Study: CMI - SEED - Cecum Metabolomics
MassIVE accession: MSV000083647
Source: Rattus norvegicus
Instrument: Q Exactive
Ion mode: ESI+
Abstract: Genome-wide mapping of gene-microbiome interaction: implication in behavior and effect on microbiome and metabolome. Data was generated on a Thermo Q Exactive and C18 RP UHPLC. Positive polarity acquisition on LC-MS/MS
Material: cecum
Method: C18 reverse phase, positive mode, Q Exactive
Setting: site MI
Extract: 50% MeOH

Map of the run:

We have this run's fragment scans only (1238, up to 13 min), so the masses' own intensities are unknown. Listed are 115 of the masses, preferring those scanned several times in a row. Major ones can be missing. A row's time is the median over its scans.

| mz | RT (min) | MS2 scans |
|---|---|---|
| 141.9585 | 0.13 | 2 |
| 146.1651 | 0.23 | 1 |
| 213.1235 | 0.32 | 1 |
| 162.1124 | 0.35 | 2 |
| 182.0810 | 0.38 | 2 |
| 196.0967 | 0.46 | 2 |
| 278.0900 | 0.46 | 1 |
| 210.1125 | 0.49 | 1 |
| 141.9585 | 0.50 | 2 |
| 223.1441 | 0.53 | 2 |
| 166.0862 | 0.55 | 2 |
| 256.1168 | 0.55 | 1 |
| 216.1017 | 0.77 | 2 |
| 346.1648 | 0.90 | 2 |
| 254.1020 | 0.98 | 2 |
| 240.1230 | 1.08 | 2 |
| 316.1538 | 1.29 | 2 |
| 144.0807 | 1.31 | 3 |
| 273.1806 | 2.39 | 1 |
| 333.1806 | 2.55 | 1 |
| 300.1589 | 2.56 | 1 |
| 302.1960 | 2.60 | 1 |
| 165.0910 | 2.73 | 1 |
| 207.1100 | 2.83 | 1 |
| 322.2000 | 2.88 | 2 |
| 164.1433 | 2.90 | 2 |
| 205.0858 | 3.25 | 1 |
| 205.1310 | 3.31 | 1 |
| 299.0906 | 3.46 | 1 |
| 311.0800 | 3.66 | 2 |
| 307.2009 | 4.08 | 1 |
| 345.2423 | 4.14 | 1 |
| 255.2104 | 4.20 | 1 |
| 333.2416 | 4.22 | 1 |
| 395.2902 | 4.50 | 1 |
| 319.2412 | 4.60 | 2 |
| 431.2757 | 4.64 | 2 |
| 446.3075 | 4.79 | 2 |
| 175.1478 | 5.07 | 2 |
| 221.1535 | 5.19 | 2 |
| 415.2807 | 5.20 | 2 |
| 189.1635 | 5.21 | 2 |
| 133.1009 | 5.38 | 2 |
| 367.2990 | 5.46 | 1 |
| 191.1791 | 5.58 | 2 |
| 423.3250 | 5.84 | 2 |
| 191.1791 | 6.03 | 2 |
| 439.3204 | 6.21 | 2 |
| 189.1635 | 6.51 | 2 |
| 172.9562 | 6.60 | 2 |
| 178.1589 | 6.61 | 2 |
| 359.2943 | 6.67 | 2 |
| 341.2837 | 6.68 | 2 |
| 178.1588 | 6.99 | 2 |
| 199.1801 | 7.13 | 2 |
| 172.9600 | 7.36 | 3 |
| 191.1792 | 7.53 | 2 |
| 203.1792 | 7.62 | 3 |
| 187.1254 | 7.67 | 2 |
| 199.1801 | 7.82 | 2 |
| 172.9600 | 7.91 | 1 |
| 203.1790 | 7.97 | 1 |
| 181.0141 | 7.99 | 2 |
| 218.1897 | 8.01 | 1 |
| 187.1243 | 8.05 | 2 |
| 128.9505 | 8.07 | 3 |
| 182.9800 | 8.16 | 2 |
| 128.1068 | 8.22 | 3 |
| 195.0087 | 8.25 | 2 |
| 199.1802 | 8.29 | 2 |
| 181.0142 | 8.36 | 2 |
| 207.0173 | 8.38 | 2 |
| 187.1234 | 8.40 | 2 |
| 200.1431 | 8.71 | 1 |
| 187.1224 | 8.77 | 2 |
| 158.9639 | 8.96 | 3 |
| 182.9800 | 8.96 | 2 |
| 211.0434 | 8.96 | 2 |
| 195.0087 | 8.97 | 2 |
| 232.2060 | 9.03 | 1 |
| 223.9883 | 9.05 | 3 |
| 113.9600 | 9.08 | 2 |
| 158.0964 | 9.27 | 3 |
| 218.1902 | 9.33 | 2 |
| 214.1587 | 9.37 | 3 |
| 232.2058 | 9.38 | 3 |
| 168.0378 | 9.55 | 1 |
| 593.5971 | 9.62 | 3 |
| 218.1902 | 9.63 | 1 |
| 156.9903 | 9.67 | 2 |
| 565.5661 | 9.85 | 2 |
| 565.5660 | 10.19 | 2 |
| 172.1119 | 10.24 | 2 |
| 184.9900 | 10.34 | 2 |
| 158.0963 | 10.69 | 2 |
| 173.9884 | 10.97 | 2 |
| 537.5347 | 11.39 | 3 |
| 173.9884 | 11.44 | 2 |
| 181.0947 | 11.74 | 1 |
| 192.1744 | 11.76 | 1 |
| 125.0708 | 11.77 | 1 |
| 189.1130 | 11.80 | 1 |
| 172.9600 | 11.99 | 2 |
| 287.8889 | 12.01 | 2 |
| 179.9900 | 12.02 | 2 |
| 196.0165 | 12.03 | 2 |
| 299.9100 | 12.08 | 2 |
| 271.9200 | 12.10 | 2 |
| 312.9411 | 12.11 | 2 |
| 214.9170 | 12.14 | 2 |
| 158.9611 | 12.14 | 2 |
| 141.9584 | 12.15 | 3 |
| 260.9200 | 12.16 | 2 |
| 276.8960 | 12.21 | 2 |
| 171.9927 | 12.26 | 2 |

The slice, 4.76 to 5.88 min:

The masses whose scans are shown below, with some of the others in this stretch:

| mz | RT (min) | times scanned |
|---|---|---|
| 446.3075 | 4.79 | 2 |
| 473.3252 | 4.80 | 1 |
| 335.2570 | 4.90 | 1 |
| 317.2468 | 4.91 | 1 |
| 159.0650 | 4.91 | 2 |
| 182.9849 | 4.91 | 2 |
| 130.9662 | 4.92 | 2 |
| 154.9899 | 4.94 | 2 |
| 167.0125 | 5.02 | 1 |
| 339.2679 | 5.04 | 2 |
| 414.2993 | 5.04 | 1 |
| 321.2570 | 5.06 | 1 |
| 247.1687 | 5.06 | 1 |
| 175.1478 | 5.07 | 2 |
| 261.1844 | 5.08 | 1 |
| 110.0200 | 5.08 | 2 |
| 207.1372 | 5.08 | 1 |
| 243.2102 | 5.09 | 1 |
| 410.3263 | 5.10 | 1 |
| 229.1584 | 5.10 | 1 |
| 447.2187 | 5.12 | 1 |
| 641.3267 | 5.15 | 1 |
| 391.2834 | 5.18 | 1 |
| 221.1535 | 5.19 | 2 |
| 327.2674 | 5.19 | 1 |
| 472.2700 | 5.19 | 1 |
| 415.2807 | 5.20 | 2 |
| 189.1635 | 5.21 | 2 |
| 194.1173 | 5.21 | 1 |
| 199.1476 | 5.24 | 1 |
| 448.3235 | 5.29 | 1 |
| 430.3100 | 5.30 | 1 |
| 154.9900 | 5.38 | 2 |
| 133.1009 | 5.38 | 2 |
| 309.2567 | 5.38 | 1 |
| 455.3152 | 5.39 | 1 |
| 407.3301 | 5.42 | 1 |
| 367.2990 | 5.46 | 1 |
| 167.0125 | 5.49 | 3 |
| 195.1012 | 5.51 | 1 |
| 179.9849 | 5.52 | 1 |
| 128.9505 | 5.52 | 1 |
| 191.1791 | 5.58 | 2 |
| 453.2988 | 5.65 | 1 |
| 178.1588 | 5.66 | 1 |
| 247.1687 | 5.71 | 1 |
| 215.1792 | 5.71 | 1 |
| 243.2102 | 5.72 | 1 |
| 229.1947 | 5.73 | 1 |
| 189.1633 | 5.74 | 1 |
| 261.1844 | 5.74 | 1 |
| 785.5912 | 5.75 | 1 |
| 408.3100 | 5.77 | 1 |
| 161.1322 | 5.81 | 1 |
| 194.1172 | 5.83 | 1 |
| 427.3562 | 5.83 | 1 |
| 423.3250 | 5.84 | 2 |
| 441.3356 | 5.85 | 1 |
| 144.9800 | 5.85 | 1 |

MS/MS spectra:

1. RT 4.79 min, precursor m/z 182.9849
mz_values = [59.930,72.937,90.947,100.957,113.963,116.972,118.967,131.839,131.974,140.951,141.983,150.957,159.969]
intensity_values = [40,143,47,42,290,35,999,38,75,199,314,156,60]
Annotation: Reads as inorganic or metal-containing ion. Estimated probability 0.80.

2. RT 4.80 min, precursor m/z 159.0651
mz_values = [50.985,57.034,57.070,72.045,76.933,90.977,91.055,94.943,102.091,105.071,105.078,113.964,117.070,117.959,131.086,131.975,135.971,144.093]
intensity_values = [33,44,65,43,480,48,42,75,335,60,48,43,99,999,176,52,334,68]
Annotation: Reads as inorganic or metal-containing ion. A better scan would help confirm this. Estimated probability 0.78.

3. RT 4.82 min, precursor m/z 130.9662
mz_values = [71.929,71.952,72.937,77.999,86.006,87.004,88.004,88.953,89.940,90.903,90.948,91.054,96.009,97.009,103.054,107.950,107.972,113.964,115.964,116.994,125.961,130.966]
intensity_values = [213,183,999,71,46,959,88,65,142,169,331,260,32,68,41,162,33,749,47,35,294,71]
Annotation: Reads as inorganic or metal-containing ion. Estimated probability 0.80.

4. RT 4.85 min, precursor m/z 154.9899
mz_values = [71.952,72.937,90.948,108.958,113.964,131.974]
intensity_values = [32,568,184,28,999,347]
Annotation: Reads as inorganic or metal-containing ion. Estimated probability 0.80.

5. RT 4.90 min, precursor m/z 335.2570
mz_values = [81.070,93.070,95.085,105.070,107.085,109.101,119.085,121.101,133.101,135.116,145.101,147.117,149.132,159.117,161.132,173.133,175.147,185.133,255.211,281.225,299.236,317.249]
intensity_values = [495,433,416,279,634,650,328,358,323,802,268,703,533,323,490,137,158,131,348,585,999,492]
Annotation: Tentative: 11-Keto-pregnanediol (C21H34O3, [M+H]+), CC(O)C1CCC2C3CCC4CC(O)CCC4(C)C3C(=O)CC12C, or a close isomer.
Annotated peaks: 95.085 C7H11+ | 105.070 C8H9+ | 107.085 C8H11+ | 109.101 C8H13+ | 119.085 C9H11+ | 121.101 C9H13+ | 133.101 C10H13+ | 135.116 C10H15+ | 145.101 C11H13+ | 147.117 C11H15+ | 149.132 C11H17+ | 159.117 C12H15+ | 161.132 C12H17+ | 173.133 C13H17+ | 175.147 C13H19+ | 255.211 C19H27+ | 281.225 C21H29+ | 299.236 C21H31O+

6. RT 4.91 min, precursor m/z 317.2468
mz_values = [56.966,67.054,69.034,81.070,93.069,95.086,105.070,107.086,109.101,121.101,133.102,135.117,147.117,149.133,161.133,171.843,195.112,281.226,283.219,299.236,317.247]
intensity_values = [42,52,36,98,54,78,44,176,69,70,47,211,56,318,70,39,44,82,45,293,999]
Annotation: Comes out with scan 5, and together they fit one molecule, C21H34O3, as [M+H]+ there and [M+H-H2O]+ here. That would make the ion C21H33O2+.
Annotated peaks: 67.054 C5H7+ | 69.034 C4H5O+ | 81.070 C6H9+ | 93.069 C7H9+ | 95.086 C7H11+ | 105.070 C8H9+ | 107.086 C8H11+ | 109.101 C8H13+ | 121.101 C9H13+ | 133.102 C10H13+ | 135.117 C10H15+ | 147.117 C11H15+ | 149.133 C11H17+ | 161.133 C12H17+ | 281.226 C21H29+ | 299.236 C21H31O+ | 317.247 C21H33O2+ (precursor)

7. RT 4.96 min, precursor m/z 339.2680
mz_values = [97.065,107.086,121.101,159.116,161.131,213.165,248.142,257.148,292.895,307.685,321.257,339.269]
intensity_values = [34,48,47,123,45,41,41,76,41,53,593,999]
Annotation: Ion formula probably C24H35O+. Estimated probability 0.81.
Possible structures for C24H34O [M+H]+ (probability): CC12CCC3C(CCC4CC(=C5C=CC=C5)CCC43C)C1CCC2O (17%) | C=C1C=C2C(C)=CC3C(CCC4(C)C3CCC4(O)C(=C)C)C2(C)CC1 (8%) | C=C1CC2(CC)C(CCC23OCCC3=C)C2CCC3C=CCCC3C12 (7%) | none of these (68%)
Annotated peaks: 97.065 C6H9O+ | 107.086 C8H11+ | 121.101 C9H13+ | 159.116 C12H15+ | 161.131 C12H17+ | 321.257 C24H33+ | 339.269 C24H35O+ (precursor)

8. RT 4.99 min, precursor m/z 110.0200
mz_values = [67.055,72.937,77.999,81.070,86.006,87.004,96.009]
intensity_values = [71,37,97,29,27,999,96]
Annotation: Reads as inorganic or metal-containing ion. A better scan would help confirm this. Estimated probability 0.90.

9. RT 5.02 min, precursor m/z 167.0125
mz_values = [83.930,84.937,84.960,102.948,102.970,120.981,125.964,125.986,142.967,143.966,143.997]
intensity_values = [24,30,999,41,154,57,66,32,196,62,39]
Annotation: Reads as inorganic or metal-containing ion. Estimated probability 0.80.

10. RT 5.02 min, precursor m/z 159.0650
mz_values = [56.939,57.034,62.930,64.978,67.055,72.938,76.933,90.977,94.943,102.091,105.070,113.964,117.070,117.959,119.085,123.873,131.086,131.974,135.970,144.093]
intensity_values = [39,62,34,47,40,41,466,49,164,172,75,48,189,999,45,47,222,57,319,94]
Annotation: Reads as inorganic or metal-containing ion. A better scan would help confirm this. Estimated probability 0.78.

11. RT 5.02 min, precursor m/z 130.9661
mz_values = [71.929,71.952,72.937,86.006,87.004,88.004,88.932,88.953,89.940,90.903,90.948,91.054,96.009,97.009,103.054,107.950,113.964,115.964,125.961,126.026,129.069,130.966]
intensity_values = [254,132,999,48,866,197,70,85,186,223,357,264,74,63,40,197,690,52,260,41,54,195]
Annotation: Reads as inorganic or metal-containing ion. Estimated probability 0.80.

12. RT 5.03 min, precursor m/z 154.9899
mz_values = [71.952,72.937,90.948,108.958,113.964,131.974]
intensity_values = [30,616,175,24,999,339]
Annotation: Reads as inorganic or metal-containing ion. Estimated probability 0.80.

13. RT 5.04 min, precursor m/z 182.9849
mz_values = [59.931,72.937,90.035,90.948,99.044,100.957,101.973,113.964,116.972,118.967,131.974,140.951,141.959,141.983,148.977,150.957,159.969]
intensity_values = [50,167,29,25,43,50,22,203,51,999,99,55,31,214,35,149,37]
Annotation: Reads as inorganic or metal-containing ion. Estimated probability 0.80.

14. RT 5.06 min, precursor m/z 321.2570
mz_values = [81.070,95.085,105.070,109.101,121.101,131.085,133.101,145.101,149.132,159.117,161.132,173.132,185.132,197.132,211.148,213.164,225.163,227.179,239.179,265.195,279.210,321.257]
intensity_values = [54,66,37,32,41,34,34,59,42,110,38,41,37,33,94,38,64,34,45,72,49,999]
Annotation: Ion formula probably C24H33+. A better scan would help confirm this. Estimated probability 0.85.
Possible structures for C24H36O2 [M+H-2H2O]+ (probability): CC12CCC(O)CC1=CC(O)C1C2CCC2(C)C(C3=CCCC3)CCC12 (26%) | CC#CC(C)(O)C1CCC2C3CC=C4CC(O)CCC4(C)C3CCC21C (5%) | CC12CCC(C3=CCCC3)CC1=CC(O)C1C2CCC2(C)C(O)CCC12 (5%) | C=CCC1(O)CC2C3CC=C4CC(O)CCC4(C)C3CCC2(C)C1=CC (3%) | none of these (61%)
Annotated peaks: 81.070 C6H9+ | 95.085 C7H11+ | 105.070 C8H9+ | 109.101 C8H13+ | 121.101 C9H13+ | 131.085 C10H11+ | 133.101 C10H13+ | 145.101 C11H13+ | 149.132 C11H17+ | 159.117 C12H15+ | 161.132 C12H17+ | 173.132 C13H17+ | 185.132 C14H17+ | 197.132 C15H17+ | 211.148 C16H19+ | 213.164 C16H21+ | 225.163 C17H21+ | 227.179 C17H23+ | 239.179 C18H23+ | 265.195 C20H25+ | 279.210 C21H27+ | 321.257 C24H33+ (precursor)

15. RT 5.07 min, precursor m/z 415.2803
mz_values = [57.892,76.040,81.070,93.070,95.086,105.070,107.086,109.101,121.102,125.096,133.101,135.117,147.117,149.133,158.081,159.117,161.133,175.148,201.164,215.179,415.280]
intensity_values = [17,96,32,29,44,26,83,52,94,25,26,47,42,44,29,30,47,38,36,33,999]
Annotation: Ion formula probably C24H40NaO4+. Estimated probability 0.67.
Annotated peaks: 81.070 C6H9+ | 93.070 C7H9+ | 95.086 C7H11+ | 105.070 C8H9+ | 107.086 C8H11+ | 109.101 C8H13+ | 121.102 C9H13+ | 125.096 C8H13O+ | 133.101 C10H13+ | 135.117 C10H15+ | 147.117 C11H15+ | 149.133 C11H17+ | 159.117 C12H15+ | 161.133 C12H17+ | 175.148 C13H19+ | 201.164 C15H21+ | 215.179 C16H23+ | 415.280 C24H40NaO4+ (precursor)

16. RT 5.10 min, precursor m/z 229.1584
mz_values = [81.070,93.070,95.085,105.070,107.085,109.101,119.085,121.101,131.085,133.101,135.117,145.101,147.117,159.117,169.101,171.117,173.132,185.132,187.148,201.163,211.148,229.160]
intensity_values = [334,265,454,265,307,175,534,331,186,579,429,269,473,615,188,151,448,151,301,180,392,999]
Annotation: Composition C16H21O+; not identified further. Estimated probability 0.99.
Annotated peaks: 81.070 C6H9+ | 93.070 C7H9+ | 95.085 C7H11+ | 105.070 C8H9+ | 107.085 C8H11+ | 109.101 C8H13+ | 119.085 C9H11+ | 121.101 C9H13+ | 131.085 C10H11+ | 133.101 C10H13+ | 135.117 C10H15+ | 145.101 C11H13+ | 147.117 C11H15+ | 159.117 C12H15+ | 169.101 C13H13+ | 171.117 C13H15+ | 173.132 C13H17+ | 185.132 C14H17+ | 187.148 C14H19+ | 201.163 C15H21+ | 211.148 C16H19+ | 229.160 C16H21O+ (precursor)

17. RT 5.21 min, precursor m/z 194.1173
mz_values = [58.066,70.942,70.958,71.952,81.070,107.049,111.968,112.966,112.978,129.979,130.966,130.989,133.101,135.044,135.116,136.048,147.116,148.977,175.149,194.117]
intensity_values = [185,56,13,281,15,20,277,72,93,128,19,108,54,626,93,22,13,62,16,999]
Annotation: Likely formula C11H16NO2 ([M]+, ion C11H16NO2+).

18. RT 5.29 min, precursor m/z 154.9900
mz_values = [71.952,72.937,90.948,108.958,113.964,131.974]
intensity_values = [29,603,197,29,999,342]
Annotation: Reads as inorganic or metal-containing ion. Estimated probability 0.80.

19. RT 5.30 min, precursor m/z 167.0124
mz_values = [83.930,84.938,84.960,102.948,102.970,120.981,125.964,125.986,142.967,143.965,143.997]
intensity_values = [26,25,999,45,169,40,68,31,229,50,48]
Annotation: Reads as inorganic or metal-containing ion. Estimated probability 0.80.

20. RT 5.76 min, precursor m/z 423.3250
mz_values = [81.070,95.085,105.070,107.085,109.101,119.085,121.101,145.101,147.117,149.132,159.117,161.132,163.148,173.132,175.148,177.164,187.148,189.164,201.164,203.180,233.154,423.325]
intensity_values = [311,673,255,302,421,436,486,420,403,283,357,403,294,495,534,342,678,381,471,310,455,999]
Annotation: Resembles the [M+H-H2O]+ spectrum of Oleanolic acid (CC1(C)CCC2(C(=O)O)CCC3(C)C(=CCC4C5(C)CCC(O)C(C)(C)C5CCC43C)C2C1, m/z 439.3571); the precursor differs by -CH4. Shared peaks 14, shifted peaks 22. Ion formula C29H43O2+. Treat the relationship as a lead only.
Annotated peaks: 81.070 C6H9+ | 95.085 C7H11+ | 105.070 C8H9+ | 107.085 C8H11+ | 109.101 C8H13+ | 119.085 C9H11+ | 121.101 C9H13+ | 145.101 C11H13+ | 147.117 C11H15+ | 149.132 C11H17+ | 159.117 C12H15+ | 161.132 C12H17+ | 163.148 C12H19+ | 173.132 C13H17+ | 175.148 C13H19+ | 177.164 C13H21+ | 187.148 C14H19+ | 189.164 C14H21+ | 201.164 C15H21+ | 203.180 C15H23+ | 233.154 C15H21O2+ | 423.325 C29H43O2+ (precursor)

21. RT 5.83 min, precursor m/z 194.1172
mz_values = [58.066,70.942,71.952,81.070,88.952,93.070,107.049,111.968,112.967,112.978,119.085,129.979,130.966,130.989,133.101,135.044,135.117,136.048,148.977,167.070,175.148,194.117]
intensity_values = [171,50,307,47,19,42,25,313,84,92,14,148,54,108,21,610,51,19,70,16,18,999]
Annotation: Likely formula C11H16NO2 ([M]+, ion C11H16NO2+).

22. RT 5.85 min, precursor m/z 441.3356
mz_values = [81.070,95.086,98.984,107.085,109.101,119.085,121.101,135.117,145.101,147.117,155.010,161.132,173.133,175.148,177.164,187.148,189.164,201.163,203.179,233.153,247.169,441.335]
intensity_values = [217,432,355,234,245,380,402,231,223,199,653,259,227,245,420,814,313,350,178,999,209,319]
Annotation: Composition C29H45O3+; not identified further. A better scan would help confirm this. Estimated probability 0.98.
Possible structures for C29H44O3 [M+H]+ (probability): Akebonic Acid, C=C1CCC2(C(=O)O)CCC3(C)C(=CCC4C5(C)CCC(O)C(C)(C)C5CCC43C)C2C1 (11%) | none of these (89%)
Annotated peaks: 81.070 C6H9+ | 95.086 C7H11+ | 107.085 C8H11+ | 109.101 C8H13+ | 119.085 C9H11+ | 121.101 C9H13+ | 135.117 C10H15+ | 145.101 C11H13+ | 147.117 C11H15+ | 161.132 C12H17+ | 173.133 C13H17+ | 175.148 C13H19+ | 177.164 C13H21+ | 187.148 C14H19+ | 189.164 C14H21+ | 201.163 C15H21+ | 203.179 C15H23+ | 233.153 C15H21O2+ | 247.169 C16H23O2+ | 441.335 C29H45O3+ (precursor)

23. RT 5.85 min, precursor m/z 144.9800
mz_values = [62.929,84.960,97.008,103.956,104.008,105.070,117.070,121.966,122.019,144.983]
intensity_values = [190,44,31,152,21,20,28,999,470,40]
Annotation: Reads as inorganic or metal-containing ion. Estimated probability 0.80.

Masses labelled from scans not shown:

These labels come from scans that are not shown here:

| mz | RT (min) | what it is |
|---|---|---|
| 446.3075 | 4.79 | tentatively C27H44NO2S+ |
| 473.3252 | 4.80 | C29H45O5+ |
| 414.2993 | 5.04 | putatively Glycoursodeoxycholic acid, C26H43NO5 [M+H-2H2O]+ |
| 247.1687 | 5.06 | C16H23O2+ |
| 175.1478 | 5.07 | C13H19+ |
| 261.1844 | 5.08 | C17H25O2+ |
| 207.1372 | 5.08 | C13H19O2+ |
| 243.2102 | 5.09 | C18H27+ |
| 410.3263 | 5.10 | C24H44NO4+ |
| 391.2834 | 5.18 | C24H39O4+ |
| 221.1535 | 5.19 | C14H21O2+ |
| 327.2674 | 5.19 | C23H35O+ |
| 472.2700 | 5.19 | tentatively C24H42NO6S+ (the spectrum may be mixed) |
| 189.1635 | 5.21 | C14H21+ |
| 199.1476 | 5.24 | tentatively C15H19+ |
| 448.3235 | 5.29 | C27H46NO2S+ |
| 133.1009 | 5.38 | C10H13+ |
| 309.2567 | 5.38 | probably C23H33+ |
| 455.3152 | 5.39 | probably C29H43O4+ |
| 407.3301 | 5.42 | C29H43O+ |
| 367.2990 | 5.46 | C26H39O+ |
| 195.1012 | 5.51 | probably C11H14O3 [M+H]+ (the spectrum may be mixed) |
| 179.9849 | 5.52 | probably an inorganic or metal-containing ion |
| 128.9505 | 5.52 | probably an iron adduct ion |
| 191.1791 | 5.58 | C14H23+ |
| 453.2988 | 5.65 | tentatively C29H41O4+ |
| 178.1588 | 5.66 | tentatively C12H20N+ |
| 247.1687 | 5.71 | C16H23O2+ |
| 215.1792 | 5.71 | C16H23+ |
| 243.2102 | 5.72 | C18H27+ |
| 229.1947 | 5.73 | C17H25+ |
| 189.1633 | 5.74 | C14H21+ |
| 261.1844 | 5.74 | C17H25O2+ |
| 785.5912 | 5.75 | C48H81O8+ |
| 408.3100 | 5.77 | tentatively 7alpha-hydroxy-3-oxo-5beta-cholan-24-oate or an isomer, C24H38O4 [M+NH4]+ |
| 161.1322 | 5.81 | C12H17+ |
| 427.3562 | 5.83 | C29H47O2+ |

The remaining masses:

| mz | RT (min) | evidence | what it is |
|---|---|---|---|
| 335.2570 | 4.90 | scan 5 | tentatively 11-Keto-pregnanediol or an isomer, C21H34O3 [M+H]+ |
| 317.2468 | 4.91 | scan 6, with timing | probably [M+H-H2O]+ of the molecule that gives 335.2570 (tentatively 11-Keto-pregnanediol or an isomer) |
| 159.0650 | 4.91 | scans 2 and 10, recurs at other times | probably an inorganic or metal-containing ion (perhaps background, or a peak's tail) |
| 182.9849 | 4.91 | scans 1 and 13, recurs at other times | probably an inorganic or metal-containing ion (perhaps background, or a peak's tail) |
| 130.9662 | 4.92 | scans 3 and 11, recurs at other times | probably an inorganic or metal-containing ion (perhaps background, or a peak's tail) |
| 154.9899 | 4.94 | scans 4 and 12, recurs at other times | probably an inorganic or metal-containing ion (perhaps background, or a peak's tail) |
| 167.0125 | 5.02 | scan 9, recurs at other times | probably an inorganic or metal-containing ion (perhaps background, or a peak's tail) |
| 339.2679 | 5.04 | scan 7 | tentatively C24H35O+ |
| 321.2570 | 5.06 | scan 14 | tentatively C24H33+ |
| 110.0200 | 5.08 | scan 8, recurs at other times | probably an inorganic or metal-containing ion (perhaps background, or a peak's tail) |
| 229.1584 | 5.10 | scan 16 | C16H21O+ |
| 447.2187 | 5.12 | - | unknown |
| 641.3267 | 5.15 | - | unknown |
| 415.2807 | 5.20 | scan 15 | tentatively C24H40NaO4+ |
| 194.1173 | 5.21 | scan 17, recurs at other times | probably C11H16NO2 [M]+ (perhaps background, or a peak's tail) |
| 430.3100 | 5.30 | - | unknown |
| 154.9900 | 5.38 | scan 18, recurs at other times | probably an inorganic or metal-containing ion (perhaps background, or a peak's tail) |
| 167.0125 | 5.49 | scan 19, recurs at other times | probably an inorganic or metal-containing ion (perhaps background, or a peak's tail) |
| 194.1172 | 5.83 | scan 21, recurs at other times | probably C11H16NO2 [M]+ (perhaps background, or a peak's tail) |
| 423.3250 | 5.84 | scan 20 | C29H43O2+ |
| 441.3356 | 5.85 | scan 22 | probably C29H45O3+ |
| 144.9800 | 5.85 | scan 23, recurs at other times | probably an inorganic or metal-containing ion (perhaps background, or a peak's tail) |

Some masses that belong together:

- At 4.90 min, 2 masses probably come from one molecule, tentatively 11-Keto-pregnanediol or an isomer (C21H34O3): 335.2570 [M+H]+ and 317.2468 [M+H-H2O]+.